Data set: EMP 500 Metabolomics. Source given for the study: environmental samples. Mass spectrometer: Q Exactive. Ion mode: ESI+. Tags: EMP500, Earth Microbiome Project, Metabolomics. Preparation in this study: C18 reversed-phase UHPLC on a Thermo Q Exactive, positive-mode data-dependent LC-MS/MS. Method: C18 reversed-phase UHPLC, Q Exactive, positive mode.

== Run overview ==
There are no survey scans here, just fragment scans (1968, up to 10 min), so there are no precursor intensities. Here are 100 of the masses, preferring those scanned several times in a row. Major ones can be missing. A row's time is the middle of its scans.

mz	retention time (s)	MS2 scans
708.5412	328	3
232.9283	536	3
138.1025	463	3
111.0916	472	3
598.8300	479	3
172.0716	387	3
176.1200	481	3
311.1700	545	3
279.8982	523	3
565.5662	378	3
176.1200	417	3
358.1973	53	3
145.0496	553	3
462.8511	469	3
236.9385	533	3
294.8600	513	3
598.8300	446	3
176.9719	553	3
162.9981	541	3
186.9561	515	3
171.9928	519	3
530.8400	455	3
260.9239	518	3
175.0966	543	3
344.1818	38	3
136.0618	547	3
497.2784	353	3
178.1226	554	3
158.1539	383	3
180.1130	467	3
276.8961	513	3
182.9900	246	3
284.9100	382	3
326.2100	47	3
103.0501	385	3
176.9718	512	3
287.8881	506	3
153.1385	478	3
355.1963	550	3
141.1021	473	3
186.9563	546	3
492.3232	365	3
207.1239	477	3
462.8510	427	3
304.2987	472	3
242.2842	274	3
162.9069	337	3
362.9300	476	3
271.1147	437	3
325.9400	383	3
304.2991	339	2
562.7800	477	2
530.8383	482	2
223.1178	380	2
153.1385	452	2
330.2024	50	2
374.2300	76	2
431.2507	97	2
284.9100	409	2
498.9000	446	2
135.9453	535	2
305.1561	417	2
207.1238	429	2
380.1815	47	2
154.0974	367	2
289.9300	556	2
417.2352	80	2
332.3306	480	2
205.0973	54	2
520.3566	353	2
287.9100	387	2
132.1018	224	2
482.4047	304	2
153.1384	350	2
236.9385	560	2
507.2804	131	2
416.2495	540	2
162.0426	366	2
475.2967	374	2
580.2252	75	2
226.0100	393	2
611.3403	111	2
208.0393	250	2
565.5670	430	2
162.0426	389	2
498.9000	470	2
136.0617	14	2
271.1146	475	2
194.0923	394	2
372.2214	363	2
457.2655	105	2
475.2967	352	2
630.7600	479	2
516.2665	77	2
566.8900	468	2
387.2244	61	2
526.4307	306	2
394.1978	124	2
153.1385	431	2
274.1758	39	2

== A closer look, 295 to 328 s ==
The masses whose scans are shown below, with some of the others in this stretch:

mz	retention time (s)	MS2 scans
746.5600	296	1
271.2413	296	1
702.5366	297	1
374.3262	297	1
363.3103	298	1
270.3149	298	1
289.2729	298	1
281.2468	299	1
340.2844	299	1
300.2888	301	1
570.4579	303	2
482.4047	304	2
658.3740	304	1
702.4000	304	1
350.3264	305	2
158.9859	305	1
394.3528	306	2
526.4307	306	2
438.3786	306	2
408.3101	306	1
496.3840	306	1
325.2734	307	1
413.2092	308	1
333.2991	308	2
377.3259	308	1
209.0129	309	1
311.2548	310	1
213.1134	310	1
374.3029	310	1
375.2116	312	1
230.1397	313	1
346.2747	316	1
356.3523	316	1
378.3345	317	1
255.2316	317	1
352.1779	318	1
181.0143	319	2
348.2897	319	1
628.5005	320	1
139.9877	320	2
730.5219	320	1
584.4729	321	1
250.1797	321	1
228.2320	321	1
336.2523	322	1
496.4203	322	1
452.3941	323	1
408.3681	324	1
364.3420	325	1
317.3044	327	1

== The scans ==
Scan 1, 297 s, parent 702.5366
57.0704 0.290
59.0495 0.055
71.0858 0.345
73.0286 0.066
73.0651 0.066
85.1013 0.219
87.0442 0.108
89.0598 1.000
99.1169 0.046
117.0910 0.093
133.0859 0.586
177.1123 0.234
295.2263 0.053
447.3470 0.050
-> Ion C35H76NO12+, likely [M+NH4]+ of C35H72O12; structure open.
Fragment ions: 57.0704 = C4H9+ | 59.0495 = C3H7O+ | 71.0858 = C5H11+ | 73.0286 = C3H5O2+ | 73.0651 = C4H9O+ | 85.1013 = C6H13+ | 87.0442 = C4H7O2+ | 89.0598 = C4H9O2+ | 99.1169 = C7H15+ | 117.0910 = C6H13O2+ | 133.0859 = C6H13O3+ | 177.1123 = C8H17O4+ | 295.2263 = C18H31O3+

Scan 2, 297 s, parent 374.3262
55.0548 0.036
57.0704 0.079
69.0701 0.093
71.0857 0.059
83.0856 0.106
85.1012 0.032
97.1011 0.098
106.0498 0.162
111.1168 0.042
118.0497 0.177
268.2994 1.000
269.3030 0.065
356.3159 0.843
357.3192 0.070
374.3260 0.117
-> Ion C21H44NO4+, likely [M+H]+ of C21H43NO4; structure open.
Fragment ions: 57.0704 = C4H9+ | 69.0701 = C5H9+ | 71.0857 = C5H11+ | 83.0856 = C6H11+ | 97.1011 = C7H13+ | 106.0498 = C3H8NO3+ | 111.1168 = C8H15+ | 118.0497 = C4H8NO3+ | 268.2994 = C18H38N+ | 356.3159 = C21H42NO3+ | 374.3260 = precursor

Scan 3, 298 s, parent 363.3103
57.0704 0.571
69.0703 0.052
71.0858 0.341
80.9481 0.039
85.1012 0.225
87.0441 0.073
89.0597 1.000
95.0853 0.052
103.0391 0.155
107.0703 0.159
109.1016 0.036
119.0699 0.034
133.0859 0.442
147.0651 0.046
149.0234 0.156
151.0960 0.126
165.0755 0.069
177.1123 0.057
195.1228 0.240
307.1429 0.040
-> Tentative: 3,6,9,12-Tetraoxatetracosan-1-ol (C20H42O5, [M+H]+), C(CCCCCCCCCC)COCCOCCOCCOCCO, or a close isomer. The spectrum does not place double bonds or branches.
Fragment ions: 57.0704 = C4H9+ | 69.0703 = C5H9+ | 71.0858 = C5H11+ | 85.1012 = C6H13+ | 87.0441 = C4H7O2+ | 107.0703 = C4H11O3+ | 151.0960 = C6H15O4+ | 195.1228 = C8H19O5+

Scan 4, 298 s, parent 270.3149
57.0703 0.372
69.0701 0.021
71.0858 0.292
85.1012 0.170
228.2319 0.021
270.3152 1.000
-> Ion formula C18H40N+; adduct and structure open.
Fragment ions: 57.0703 = C4H9+ | 69.0701 = C5H9+ | 71.0858 = C5H11+ | 85.1012 = C6H13+ | 270.3152 = precursor

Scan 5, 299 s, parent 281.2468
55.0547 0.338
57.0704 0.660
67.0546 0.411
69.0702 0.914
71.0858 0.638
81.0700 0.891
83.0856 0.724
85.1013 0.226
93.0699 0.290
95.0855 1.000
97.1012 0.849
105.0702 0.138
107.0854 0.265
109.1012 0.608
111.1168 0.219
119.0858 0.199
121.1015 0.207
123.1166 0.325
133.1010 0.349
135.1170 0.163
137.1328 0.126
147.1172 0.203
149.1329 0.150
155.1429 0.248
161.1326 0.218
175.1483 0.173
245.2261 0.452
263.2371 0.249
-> Ion formula C18H33O2+; adduct and structure open. Likely class: Fatty Acyls.
Fragment ions: 55.0547 = C4H7+ | 57.0704 = C4H9+ | 67.0546 = C5H7+ | 69.0702 = C5H9+ | 71.0858 = C5H11+ | 81.0700 = C6H9+ | 83.0856 = C6H11+ | 85.1013 = C6H13+ | 93.0699 = C7H9+ | 95.0855 = C7H11+ | 97.1012 = C7H13+ | 105.0702 = C8H9+ | 107.0854 = C8H11+ | 109.1012 = C8H13+ | 111.1168 = C8H15+ | 119.0858 = C9H11+ | 121.1015 = C9H13+ | 123.1166 = C9H15+ | 133.1010 = C10H13+ | 135.1170 = C10H15+ | 137.1328 = C10H17+ | 147.1172 = C11H15+ | 149.1329 = C11H17+ | 155.1429 = C10H19O+ | 245.2261 = C18H29+ | 263.2371 = C18H31O+

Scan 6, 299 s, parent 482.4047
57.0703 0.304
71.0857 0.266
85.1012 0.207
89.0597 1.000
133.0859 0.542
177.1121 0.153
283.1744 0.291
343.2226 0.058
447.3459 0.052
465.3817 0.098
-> Ion C25H56NO7+, likely [M+NH4]+ of C25H52O7; structure open.
Fragment ions: 57.0703 = C4H9+ | 71.0857 = C5H11+ | 85.1012 = C6H13+ | 283.1744 = C12H27O7+ | 465.3817 = C25H53O7+

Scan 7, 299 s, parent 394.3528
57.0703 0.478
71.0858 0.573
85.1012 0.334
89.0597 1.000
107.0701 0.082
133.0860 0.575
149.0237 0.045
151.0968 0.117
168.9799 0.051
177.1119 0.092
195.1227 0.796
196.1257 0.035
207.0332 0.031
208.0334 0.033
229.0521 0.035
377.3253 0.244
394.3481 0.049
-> Ion C21H48NO5+, likely [M+NH4]+ of C21H44O5; structure open.
Fragment ions: 57.0703 = C4H9+ | 71.0858 = C5H11+ | 85.1012 = C6H13+ | 107.0701 = C4H11O3+ | 151.0968 = C6H15O4+ | 195.1227 = C8H19O5+ | 377.3253 = C21H45O5+

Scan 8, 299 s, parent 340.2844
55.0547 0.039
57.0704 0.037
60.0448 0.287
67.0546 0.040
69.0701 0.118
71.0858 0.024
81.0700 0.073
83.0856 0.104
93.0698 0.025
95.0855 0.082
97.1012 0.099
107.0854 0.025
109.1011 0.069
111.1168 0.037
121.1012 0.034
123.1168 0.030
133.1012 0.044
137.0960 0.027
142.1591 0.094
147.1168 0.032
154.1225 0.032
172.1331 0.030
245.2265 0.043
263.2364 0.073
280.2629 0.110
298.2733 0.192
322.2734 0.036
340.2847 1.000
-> Ion formula C20H38NO3+; adduct and structure open.
Fragment ions: 55.0547 = C4H7+ | 57.0704 = C4H9+ | 60.0448 = C2H6NO+ | 67.0546 = C5H7+ | 69.0701 = C5H9+ | 71.0858 = C5H11+ | 81.0700 = C6H9+ | 83.0856 = C6H11+ | 93.0698 = C7H9+ | 95.0855 = C7H11+ | 97.1012 = C7H13+ | 107.0854 = C8H11+ | 109.1011 = C8H13+ | 111.1168 = C8H15+ | 121.1012 = C9H13+ | 123.1168 = C9H15+ | 133.1012 = C10H13+ | 137.0960 = C9H13O+ | 142.1591 = C9H20N+ | 147.1168 = C11H15+ | 154.1225 = C9H16NO+ | 172.1331 = C9H18NO2+ | 245.2265 = C18H29+ | 263.2364 = C18H31O+ | 280.2629 = C18H34NO+ | 298.2733 = C18H36NO2+ | 322.2734 = C20H36NO2+ | 340.2847 = precursor

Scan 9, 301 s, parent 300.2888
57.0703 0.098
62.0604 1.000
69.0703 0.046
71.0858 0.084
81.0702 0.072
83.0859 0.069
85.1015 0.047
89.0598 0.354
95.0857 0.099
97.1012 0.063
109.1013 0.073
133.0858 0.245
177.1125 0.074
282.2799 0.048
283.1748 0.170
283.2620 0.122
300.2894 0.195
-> [M+H]+, C18H37NO2, CCCCCCCCCCCCCCCC(=O)NCCO, Palmitoylethanolamide [level 2] Chain, branch and double-bond positions are not determined.
Fragment ions: 57.0703 = C4H9+ | 62.0604 = C2H8NO+ | 69.0703 = C5H9+ | 71.0858 = C5H11+ | 81.0702 = C6H9+ | 83.0859 = C6H11+ | 85.1015 = C6H13+ | 95.0857 = C7H11+ | 97.1012 = C7H13+ | 109.1013 = C8H13+ | 282.2799 = C18H36NO+ | 283.2620 = C18H35O2+ | 300.2894 = precursor

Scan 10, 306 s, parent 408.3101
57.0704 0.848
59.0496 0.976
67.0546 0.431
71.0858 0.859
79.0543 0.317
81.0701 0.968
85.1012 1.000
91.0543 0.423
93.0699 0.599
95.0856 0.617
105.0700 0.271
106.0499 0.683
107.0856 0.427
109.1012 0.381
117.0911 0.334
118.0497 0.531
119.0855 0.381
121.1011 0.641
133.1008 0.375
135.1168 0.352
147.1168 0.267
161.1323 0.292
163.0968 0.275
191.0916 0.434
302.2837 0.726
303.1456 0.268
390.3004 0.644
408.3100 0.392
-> Ion formula C24H42NO4+; adduct and structure open.
Fragment ions: 57.0704 = C4H9+ | 59.0496 = C3H7O+ | 67.0546 = C5H7+ | 71.0858 = C5H11+ | 79.0543 = C6H7+ | 81.0701 = C6H9+ | 85.1012 = C6H13+ | 91.0543 = C7H7+ | 93.0699 = C7H9+ | 95.0856 = C7H11+ | 105.0700 = C8H9+ | 106.0499 = C3H8NO3+ | 107.0856 = C8H11+ | 109.1012 = C8H13+ | 117.0911 = C6H13O2+ | 118.0497 = C4H8NO3+ | 119.0855 = C9H11+ | 121.1011 = C9H13+ | 133.1008 = C10H13+ | 135.1168 = C10H15+ | 147.1168 = C11H15+ | 161.1323 = C12H17+ | 163.0968 = C7H15O4+ | 302.2837 = C21H36N+ | 390.3004 = C24H40NO3+ | 408.3100 = precursor

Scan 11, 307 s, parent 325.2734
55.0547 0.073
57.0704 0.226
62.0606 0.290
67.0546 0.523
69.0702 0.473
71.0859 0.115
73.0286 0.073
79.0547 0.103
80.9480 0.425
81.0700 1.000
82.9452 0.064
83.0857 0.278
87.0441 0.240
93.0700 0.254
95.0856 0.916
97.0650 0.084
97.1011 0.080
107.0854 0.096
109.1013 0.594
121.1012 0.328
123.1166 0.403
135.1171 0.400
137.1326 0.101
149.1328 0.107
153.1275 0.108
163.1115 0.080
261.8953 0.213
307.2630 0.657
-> Ion formula C20H37O3+; adduct and structure open.
Fragment ions: 55.0547 = C4H7+ | 57.0704 = C4H9+ | 67.0546 = C5H7+ | 69.0702 = C5H9+ | 71.0859 = C5H11+ | 73.0286 = C3H5O2+ | 79.0547 = C6H7+ | 81.0700 = C6H9+ | 83.0857 = C6H11+ | 87.0441 = C4H7O2+ | 93.0700 = C7H9+ | 95.0856 = C7H11+ | 97.0650 = C6H9O+ | 97.1011 = C7H13+ | 107.0854 = C8H11+ | 109.1013 = C8H13+ | 121.1012 = C9H13+ | 123.1166 = C9H15+ | 135.1171 = C10H15+ | 137.1326 = C10H17+ | 149.1328 = C11H17+ | 153.1275 = C10H17O+ | 163.1115 = C11H15O+ | 307.2630 = C20H35O2+

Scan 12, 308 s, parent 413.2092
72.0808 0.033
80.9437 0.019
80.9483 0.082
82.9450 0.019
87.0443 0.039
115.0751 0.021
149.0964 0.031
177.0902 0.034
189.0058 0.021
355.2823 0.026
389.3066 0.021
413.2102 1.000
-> Low-mass fragments fit 149.0964 C10H13O+, 87.0443 C4H7O2+, 72.0808 C4H10N+. No formula scored well. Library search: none.

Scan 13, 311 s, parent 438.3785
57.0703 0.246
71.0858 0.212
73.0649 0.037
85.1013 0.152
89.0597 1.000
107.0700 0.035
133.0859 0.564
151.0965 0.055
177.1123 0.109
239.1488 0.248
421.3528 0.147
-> Ion C23H52NO6+, likely [M+NH4]+ of C23H48O6; structure open. Likely class: Organooxygen compounds.
Fragment ions: 57.0703 = C4H9+ | 71.0858 = C5H11+ | 85.1013 = C6H13+ | 151.0965 = C6H15O4+ | 239.1488 = C10H23O6+ | 421.3528 = C23H49O6+

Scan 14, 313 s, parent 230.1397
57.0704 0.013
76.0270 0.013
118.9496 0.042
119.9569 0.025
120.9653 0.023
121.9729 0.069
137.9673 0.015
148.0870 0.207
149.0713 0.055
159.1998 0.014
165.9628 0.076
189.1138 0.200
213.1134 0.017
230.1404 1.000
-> Ion formula C12H16N5+; adduct and structure open.
Fragment ions: 57.0704 = C4H9+ | 148.0870 = C8H10N3+ | 189.1138 = C10H13N4+ | 213.1134 = C12H13N4+ | 230.1404 = precursor

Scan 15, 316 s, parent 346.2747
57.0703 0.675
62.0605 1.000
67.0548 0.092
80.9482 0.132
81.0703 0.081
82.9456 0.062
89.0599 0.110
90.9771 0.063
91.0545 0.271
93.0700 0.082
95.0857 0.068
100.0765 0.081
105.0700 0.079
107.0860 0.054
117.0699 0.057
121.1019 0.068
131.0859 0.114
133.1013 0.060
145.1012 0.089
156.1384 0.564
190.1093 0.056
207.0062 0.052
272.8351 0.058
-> Fragments are those of a N-acylethanolamine. Mass fits NAE 20:5, C22H35NO2, as [M+H]+.
Fragment ions: 57.0703 = C4H9+ | 62.0605 = C2H8NO+ | 67.0548 = C5H7+ | 81.0703 = C6H9+ | 91.0545 = C7H7+ | 93.0700 = C7H9+ | 95.0857 = C7H11+ | 100.0765 = C5H10NO+ | 105.0700 = C8H9+ | 107.0860 = C8H11+ | 117.0699 = C9H9+ | 121.1019 = C9H13+ | 131.0859 = C10H11+ | 133.1013 = C10H13+ | 145.1012 = C11H13+ | 156.1384 = C9H18NO+

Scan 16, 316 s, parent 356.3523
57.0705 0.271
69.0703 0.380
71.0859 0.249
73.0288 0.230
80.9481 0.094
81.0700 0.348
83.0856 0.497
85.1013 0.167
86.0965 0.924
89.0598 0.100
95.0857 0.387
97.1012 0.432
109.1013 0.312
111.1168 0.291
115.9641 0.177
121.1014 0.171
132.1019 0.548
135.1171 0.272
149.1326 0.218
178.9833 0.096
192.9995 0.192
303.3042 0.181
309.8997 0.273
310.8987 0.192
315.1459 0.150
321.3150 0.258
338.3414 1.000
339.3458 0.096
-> Ion C22H46NO2+, likely [M+H]+ of C22H45NO2; structure open.
Fragment ions: 57.0705 = C4H9+ | 69.0703 = C5H9+ | 71.0859 = C5H11+ | 73.0288 = C3H5O2+ | 81.0700 = C6H9+ | 83.0856 = C6H11+ | 85.1013 = C6H13+ | 86.0965 = C5H12N+ | 95.0857 = C7H11+ | 97.1012 = C7H13+ | 109.1013 = C8H13+ | 111.1168 = C8H15+ | 121.1014 = C9H13+ | 132.1019 = C6H14NO2+ | 135.1171 = C10H15+ | 149.1326 = C11H17+ | 303.3042 = C22H39+ | 321.3150 = C22H41O+ | 338.3414 = C22H44NO+

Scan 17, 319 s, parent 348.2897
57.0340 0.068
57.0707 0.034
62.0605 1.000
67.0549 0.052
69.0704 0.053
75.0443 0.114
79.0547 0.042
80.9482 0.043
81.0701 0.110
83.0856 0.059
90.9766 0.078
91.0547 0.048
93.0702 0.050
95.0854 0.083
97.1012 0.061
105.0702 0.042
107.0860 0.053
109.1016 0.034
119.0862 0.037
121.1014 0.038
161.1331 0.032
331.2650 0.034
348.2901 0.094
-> Level 3: NAE 20:4 | C22H37NO2 | [M+H]+. Double-bond position and branching are not determined.
Fragment ions: 57.0340 = C3H5O+ | 62.0605 = C2H8NO+ | 67.0549 = C5H7+ | 69.0704 = C5H9+ | 75.0443 = C3H7O2+ | 79.0547 = C6H7+ | 81.0701 = C6H9+ | 83.0856 = C6H11+ | 91.0547 = C7H7+ | 93.0702 = C7H9+ | 95.0854 = C7H11+ | 97.1012 = C7H13+ | 105.0702 = C8H9+ | 107.0860 = C8H11+ | 348.2901 = precursor

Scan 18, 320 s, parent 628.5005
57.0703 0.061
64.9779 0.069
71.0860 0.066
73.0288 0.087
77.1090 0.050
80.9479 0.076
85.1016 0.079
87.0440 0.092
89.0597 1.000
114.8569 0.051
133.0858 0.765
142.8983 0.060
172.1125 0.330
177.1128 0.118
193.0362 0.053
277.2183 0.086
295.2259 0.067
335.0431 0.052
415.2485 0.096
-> Ion formula C32H70NO10+; adduct and structure open. Likely class: Organooxygen compounds.
Fragment ions: 57.0703 = C4H9+ | 71.0860 = C5H11+ | 73.0288 = C3H5O2+ | 85.1016 = C6H13+ | 87.0440 = C4H7O2+ | 89.0597 = C4H9O2+ | 133.0858 = C6H13O3+ | 172.1125 = C12H14N+ | 177.1128 = C8H17O4+ | 295.2259 = C18H31O3+

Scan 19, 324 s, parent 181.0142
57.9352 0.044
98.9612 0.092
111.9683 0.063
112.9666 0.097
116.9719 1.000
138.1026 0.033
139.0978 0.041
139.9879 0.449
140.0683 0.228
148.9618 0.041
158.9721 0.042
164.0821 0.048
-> Likely inorganic or metal-containing ion.

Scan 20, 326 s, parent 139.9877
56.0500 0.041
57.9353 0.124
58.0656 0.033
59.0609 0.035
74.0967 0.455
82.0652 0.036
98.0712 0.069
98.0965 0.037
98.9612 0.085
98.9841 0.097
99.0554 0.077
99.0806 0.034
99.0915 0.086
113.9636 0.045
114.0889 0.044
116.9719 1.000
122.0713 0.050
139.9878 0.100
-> Likely nickel adduct ion: NiC4H6N2+.

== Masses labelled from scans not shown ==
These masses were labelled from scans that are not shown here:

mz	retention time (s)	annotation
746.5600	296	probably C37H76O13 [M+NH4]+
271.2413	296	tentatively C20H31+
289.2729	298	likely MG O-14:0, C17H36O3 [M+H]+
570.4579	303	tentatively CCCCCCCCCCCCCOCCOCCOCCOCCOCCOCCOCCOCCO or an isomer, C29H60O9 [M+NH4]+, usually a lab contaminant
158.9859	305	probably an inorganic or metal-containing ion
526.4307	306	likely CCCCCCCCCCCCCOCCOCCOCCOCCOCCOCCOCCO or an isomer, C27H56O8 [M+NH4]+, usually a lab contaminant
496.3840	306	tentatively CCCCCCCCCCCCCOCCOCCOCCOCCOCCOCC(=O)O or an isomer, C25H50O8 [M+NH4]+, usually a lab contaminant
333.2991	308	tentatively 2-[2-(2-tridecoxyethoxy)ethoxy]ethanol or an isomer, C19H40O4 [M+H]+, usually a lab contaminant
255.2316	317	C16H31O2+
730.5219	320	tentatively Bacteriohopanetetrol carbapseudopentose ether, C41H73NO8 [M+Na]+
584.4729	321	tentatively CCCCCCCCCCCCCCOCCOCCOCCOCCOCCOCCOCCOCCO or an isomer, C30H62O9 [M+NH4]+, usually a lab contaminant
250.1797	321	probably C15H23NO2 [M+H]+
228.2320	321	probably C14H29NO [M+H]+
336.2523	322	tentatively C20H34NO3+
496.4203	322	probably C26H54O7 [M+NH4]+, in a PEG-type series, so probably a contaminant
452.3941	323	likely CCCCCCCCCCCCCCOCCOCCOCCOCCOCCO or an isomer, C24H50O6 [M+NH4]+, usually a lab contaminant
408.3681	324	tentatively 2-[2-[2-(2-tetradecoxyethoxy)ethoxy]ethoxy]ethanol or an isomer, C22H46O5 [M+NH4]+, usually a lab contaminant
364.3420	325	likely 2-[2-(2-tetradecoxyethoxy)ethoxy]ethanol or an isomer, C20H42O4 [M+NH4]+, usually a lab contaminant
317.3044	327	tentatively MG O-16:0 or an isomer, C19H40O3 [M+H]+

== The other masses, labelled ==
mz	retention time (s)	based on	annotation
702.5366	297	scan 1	probably C35H72O12 [M+NH4]+
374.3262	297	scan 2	probably C21H43NO4 [M+H]+
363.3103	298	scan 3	tentatively 3,6,9,12-Tetraoxatetracosan-1-ol or an isomer, C20H42O5 [M+H]+, usually a lab contaminant
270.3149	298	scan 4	C18H40N+
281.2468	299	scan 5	C18H33O2+
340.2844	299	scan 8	C20H38NO3+
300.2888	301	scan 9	putatively Palmitoylethanolamide or an isomer, C18H37NO2 [M+H]+
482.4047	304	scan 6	probably C25H52O7 [M+NH4]+, in a PEG-type series, so probably a contaminant
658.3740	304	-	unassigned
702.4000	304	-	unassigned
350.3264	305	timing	probably [M+NH4]+ of the molecule that gives 333.2991 (tentatively 2-[2-(2-tridecoxyethoxy)ethoxy]ethanol or an isomer), usually a lab contaminant
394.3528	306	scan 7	probably C21H44O5 [M+NH4]+, in a PEG-type series, so probably a contaminant
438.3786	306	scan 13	probably C23H48O6 [M+NH4]+, in a PEG-type series, so probably a contaminant
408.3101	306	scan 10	C24H42NO4+
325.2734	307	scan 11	C20H37O3+
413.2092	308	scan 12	unassigned
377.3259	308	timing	probably [M+H]+ of the molecule that gives 394.3528 (C21H44O5), in a PEG-type series, so probably a contaminant
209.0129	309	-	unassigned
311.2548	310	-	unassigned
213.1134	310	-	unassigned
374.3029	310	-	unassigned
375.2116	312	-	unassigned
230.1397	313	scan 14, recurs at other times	C12H16N5+ (perhaps background, or a peak's tail)
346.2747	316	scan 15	NAE 20:5, C22H35NO2 [M+H]+
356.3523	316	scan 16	probably C22H45NO2 [M+H]+
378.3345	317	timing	probably [M+Na]+ of the molecule that gives 356.3523 (C22H45NO2)
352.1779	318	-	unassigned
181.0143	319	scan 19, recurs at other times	probably an inorganic or metal-containing ion (perhaps background, or a peak's tail)
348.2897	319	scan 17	NAE 20:4, C22H37NO2 [M+H]+
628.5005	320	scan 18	C32H70NO10+, in a PEG-type series, so probably a contaminant
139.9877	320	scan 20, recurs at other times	probably a nickel adduct ion (perhaps background, or a peak's tail)

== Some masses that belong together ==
- At 306 s, 2 masses probably come from one molecule, C21H44O5, in a PEG-type series, so probably a contaminant: 394.3528 [M+NH4]+ and 377.3259 [M+H]+.
- At 308 s, 2 masses probably come from one molecule, tentatively 2-[2-(2-tridecoxyethoxy)ethoxy]ethanol or an isomer (C19H40O4), usually a lab contaminant: 333.2991 [M+H]+ and 350.3264 [M+NH4]+.
- At 316 s, 2 masses probably come from one molecule, C22H45NO2: 356.3523 [M+H]+ and 378.3345 [M+Na]+.